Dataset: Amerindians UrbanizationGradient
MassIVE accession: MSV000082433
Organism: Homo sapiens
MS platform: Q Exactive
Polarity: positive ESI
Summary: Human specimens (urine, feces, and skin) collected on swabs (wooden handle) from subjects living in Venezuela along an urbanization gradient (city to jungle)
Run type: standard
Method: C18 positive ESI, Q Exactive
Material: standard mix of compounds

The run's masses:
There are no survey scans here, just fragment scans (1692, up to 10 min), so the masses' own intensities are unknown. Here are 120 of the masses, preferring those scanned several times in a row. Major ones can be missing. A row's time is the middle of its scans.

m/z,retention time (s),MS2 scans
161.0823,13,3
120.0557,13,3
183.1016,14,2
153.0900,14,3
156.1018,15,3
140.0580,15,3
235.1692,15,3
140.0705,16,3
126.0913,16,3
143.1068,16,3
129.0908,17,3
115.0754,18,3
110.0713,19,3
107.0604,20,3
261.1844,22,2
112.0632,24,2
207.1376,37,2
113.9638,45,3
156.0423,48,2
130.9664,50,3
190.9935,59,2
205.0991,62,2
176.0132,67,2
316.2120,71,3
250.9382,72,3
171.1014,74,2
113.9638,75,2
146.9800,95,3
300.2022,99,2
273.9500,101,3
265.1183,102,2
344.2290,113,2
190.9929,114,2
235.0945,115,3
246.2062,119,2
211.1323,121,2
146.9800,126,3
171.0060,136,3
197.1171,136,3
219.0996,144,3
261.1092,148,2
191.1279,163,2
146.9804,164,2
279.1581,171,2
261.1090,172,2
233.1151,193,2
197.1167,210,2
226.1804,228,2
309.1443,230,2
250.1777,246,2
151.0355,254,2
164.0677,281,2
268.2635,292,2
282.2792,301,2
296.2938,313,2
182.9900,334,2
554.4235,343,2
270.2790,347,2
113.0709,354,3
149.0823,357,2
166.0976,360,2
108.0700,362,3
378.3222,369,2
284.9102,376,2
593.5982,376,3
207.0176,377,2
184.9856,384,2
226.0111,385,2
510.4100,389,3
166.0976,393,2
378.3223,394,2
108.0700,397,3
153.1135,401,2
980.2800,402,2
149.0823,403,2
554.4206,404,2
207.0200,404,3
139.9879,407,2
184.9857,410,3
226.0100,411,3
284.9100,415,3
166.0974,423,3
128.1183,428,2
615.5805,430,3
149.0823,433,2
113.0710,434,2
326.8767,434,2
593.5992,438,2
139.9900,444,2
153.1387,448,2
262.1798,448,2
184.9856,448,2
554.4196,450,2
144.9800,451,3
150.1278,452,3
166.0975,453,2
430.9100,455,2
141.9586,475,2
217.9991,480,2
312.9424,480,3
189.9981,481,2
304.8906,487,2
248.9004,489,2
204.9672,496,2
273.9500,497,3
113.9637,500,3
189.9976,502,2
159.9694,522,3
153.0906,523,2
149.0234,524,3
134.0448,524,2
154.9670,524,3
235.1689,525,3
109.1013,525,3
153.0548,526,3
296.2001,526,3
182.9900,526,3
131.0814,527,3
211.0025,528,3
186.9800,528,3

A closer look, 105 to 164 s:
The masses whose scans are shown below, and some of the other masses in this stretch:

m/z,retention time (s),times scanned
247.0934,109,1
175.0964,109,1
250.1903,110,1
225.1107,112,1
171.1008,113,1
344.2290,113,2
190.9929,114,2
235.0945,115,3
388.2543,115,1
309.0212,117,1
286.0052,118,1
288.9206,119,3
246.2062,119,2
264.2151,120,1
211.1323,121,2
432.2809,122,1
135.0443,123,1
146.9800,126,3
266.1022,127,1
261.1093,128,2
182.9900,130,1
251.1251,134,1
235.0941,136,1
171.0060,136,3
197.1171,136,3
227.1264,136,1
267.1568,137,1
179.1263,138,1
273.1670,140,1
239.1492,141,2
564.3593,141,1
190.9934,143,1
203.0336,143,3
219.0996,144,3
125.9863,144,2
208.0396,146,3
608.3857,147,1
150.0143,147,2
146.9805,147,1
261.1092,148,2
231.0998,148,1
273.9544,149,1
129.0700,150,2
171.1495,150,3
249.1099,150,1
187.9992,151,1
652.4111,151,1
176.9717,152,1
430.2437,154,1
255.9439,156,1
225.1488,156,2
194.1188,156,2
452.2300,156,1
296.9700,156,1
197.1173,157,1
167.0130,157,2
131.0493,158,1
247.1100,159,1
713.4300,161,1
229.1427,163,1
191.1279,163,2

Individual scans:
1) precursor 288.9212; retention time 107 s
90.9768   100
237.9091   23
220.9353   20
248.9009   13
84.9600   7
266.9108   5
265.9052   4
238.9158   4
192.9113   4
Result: Reads as inorganic or metal-containing ion. Estimated probability 0.80.

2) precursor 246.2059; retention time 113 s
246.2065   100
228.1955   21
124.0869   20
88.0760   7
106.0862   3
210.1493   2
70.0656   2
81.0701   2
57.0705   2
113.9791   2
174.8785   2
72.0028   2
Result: Best ion formula, uncertain: C13H28NO3+. Estimated probability 0.87.
Peak assignments:
- 246.2065 precursor
- 228.1955 C13H26NO2+ (loss of H2O)
- 106.0862 C4H12NO2+
- 88.0760 C4H10NO+
- 81.0701 C6H9+
- 70.0656 C4H8N+
- 57.0705 C4H9+

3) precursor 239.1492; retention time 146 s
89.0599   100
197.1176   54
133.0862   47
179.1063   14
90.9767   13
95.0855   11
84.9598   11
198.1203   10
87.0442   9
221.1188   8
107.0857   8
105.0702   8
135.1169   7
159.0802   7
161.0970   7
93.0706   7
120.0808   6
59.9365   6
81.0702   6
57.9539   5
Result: [M+H]+ of C10H22O6; best candidate, uncertain: pentaethylene glycol, OCCOCCOCCOCCOCCO. Estimated probability 0.52.
Ranked candidates for C10H22O6 [M+H]+:
- pentaethylene glycol, OCCOCCOCCOCCOCCO 0.52
- none of these 0.48
Peak assignments:
- 133.0862 C6H13O3+
- 107.0857 C8H11+
- 105.0702 C8H9+
- 95.0855 C7H11+
- 93.0706 C7H9+
- 89.0599 C4H9O2+
- 87.0442 C4H7O2+
- 81.0702 C6H9+

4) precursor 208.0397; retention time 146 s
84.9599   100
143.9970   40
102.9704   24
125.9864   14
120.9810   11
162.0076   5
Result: Reads as calcium adduct ion (CaC7H10N3O2+). Estimated probability 0.80.

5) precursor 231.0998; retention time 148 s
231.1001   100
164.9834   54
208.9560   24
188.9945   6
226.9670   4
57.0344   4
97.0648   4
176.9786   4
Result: Reads as inorganic or metal-containing ion. Estimated probability 0.80.

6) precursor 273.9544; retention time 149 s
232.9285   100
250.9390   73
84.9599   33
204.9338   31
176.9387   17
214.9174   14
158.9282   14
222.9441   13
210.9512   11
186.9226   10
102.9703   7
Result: Reads as inorganic or metal-containing ion. Estimated probability 0.80.

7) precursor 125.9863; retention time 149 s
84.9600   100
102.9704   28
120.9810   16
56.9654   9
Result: Reads as calcium adduct ion (CaC3H4NO2+). Estimated probability 0.65.

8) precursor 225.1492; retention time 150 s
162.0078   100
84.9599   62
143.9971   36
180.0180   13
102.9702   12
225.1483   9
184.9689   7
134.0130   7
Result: Best ion formula, uncertain: C13H21O3+. A better scan would help confirm this. Some main peaks are unassigned, so the spectrum may be mixed.

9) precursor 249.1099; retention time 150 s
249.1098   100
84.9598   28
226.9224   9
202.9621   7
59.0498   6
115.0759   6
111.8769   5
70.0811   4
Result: Ion formula C12H18NaO4+; adduct and structure open. This ion alone may not settle the call.

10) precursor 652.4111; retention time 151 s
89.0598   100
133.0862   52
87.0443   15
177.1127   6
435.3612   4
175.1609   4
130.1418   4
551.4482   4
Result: Likely HO-PEG14-OH, OCCOCCOCCOCCOCCOCCOCCOCCOCCOCCOCCOCCOCCOCCO (C28H58O15, [M+NH4]+). Estimated probability 0.85. Class: Organooxygen compounds.
Ranked candidates for C28H58O15 [M+NH4]+:
- HO-PEG14-OH, OCCOCCOCCOCCOCCOCCOCCOCCOCCOCCOCCOCCOCCOCCO 0.85
- none of these 0.15
Peak assignments:
- 177.1127 C8H17O4+ (*CCOCCOCCOCCO)
- 133.0862 C6H13O3+ (*CCOCCOCCO)
- 89.0598 C4H9O2+ (*CCOCCO)
- 87.0443 C4H7O2+

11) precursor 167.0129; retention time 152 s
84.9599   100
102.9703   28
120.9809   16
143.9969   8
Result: Reads as inorganic or metal-containing ion. Estimated probability 0.80.

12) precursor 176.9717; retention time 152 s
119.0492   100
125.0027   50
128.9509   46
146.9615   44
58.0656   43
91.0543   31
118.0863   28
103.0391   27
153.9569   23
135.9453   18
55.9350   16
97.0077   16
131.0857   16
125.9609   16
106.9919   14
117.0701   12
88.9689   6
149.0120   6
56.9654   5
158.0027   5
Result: Reads as iron adduct ion (FeC3H7NO4+). Estimated probability 0.92.

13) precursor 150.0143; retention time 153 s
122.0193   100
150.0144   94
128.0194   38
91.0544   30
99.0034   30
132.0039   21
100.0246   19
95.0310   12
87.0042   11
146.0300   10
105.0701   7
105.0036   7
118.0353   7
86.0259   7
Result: Neutral losses: H2O to 132.0039, CO to 122.0193. Formula: undetermined. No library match.

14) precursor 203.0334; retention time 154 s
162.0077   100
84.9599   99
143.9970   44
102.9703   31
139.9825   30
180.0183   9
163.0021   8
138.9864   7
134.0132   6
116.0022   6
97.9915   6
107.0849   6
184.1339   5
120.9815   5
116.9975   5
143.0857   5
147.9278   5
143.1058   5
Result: Reads as calcium adduct ion (CaC5H11N2O4+). Estimated probability 0.66.

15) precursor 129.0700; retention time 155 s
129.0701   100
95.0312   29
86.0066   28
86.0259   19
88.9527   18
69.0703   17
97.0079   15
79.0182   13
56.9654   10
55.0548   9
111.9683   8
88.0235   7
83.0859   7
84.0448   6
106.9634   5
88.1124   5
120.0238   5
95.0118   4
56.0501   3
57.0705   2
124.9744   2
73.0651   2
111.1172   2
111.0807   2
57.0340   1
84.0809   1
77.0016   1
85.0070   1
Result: Best ion formula, uncertain: C10H9+.

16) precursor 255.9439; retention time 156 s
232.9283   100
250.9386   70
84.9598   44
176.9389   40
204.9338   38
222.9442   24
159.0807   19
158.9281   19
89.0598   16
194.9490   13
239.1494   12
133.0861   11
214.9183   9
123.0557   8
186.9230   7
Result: Reads as inorganic or metal-containing ion. Estimated probability 0.80.

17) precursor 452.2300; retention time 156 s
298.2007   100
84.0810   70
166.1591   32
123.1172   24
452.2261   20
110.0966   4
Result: Ranked ion formulas (unconfirmed): C18H39NNaO8S+ 0.73. Top candidate: [M+Na]+ of C18H39NO8S. Under C18H39NNaO8S+: peaks explained: 298.2007 C16H28NO4+, 166.1591 C11H20N+, 123.1172 C9H15+, 110.0966 C7H12N+, 84.0810 C5H10N+. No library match.

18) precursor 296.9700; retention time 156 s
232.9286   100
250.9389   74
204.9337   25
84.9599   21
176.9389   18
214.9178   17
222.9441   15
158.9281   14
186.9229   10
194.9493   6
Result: Reads as inorganic or metal-containing ion. Estimated probability 0.80.

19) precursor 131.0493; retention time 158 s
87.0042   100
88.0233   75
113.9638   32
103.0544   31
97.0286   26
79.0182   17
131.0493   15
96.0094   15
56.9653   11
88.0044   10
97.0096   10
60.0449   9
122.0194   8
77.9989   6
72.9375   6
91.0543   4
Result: Ion formula C9H7O+; adduct and structure open. A better scan would help confirm this. Some main peaks are unassigned, so the spectrum may be mixed.

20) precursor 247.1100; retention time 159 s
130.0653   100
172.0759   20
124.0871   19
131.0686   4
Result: Formula: undetermined. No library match.

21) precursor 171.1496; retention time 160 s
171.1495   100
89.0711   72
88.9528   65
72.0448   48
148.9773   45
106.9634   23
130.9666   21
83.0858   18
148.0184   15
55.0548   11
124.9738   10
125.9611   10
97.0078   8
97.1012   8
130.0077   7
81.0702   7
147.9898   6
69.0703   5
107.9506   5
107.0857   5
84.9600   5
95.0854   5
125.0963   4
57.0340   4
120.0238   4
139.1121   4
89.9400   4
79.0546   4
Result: C9H19N2O+; most likely C9H18N2O as [M+H]+. No structure assigned.

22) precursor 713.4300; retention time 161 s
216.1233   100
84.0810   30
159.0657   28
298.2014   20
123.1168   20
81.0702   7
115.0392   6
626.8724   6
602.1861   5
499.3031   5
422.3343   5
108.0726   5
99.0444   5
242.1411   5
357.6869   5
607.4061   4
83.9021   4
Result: Low-mass fragments fit 123.1168 C9H15+, 115.0392 C5H7O3+, 84.0810 C5H10N+, 81.0702 C6H9+. Commonly read as 84.0810 (lysine or pipecolate immonium), though other structures fit. Formula: undetermined. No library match.

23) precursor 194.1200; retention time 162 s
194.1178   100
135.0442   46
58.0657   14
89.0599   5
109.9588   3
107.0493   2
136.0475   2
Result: C11H16NO2+; most likely C11H15NO2 as [M+H]+. No structure assigned. Estimated probability 0.82.
Ranked candidates for C11H15NO2 [M+H]+:
- Butyl 4-aminobenzoate, CCCCOC(=O)c1ccc(N)cc1 0.20
- pentyl pyridine-4-carboxylate, CCCCCOC(=O)c1ccncc1 0.04
- none of these 0.76
Peak assignments:
- 194.1178 precursor
- 135.0442 C8H7O2+ (loss of C3H9N)
- 107.0493 C7H7O+ (loss of C4H9NO)
- 58.0657 C3H8N+

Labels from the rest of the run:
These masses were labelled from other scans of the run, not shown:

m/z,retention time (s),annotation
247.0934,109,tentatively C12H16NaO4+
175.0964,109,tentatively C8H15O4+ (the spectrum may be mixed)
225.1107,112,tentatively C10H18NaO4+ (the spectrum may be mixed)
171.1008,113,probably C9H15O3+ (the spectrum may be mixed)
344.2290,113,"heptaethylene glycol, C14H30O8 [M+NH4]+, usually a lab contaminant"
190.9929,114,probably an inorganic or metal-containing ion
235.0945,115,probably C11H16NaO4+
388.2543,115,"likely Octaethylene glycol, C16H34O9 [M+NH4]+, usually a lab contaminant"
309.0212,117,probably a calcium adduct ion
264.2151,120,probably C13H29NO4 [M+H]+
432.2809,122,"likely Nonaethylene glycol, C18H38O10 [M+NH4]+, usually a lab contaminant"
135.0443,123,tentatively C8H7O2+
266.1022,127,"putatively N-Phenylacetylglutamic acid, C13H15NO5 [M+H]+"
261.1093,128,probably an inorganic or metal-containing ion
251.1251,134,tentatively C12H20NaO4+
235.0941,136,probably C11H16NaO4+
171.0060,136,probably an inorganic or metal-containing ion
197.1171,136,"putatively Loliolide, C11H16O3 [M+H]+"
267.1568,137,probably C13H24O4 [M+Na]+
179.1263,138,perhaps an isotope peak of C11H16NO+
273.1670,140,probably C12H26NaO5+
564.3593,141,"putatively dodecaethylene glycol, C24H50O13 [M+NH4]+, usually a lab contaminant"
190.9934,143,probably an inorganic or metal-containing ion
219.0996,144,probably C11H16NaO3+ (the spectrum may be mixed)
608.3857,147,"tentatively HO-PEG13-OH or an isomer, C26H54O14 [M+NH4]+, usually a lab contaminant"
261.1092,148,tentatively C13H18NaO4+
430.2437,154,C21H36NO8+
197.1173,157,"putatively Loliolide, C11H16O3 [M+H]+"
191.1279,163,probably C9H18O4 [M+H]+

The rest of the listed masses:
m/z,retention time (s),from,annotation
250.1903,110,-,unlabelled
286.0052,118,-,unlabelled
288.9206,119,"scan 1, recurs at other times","probably an inorganic or metal-containing ion (perhaps background, or a peak's tail)"
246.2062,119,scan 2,tentatively C13H28NO3+
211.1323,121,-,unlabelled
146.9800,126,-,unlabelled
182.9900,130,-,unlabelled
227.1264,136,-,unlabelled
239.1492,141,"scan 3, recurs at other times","tentatively pentaethylene glycol, C10H22O6 [M+H]+, usually a lab contaminant (perhaps background, or a peak's tail)"
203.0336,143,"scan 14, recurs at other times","probably a calcium adduct ion (perhaps background, or a peak's tail)"
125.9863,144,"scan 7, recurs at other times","probably a calcium adduct ion (perhaps background, or a peak's tail)"
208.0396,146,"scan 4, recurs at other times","probably a calcium adduct ion (perhaps background, or a peak's tail)"
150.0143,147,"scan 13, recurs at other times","unlabelled (perhaps background, or a peak's tail)"
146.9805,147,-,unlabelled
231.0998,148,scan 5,probably an inorganic or metal-containing ion
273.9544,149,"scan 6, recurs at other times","probably an inorganic or metal-containing ion (perhaps background, or a peak's tail)"
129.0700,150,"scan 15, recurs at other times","tentatively C10H9+ (perhaps background, or a peak's tail)"
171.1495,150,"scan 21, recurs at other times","probably C9H18N2O [M+H]+ (perhaps background, or a peak's tail)"
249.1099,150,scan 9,probably C12H18NaO4+
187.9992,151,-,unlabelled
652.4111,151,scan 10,"likely HO-PEG14-OH, C28H58O15 [M+NH4]+, usually a lab contaminant"
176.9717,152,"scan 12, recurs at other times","probably an iron adduct ion (perhaps background, or a peak's tail)"
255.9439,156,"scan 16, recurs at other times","probably an inorganic or metal-containing ion (perhaps background, or a peak's tail)"
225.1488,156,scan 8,tentatively C13H21O3+ (the spectrum may be mixed)
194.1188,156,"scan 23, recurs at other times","probably C11H15NO2 [M+H]+ (perhaps background, or a peak's tail)"
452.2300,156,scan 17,unlabelled
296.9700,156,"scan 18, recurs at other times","probably an inorganic or metal-containing ion (perhaps background, or a peak's tail)"
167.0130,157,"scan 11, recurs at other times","probably an inorganic or metal-containing ion (perhaps background, or a peak's tail)"
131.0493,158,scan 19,probably C9H7O+ (the spectrum may be mixed)
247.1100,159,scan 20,unlabelled
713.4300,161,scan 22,unlabelled
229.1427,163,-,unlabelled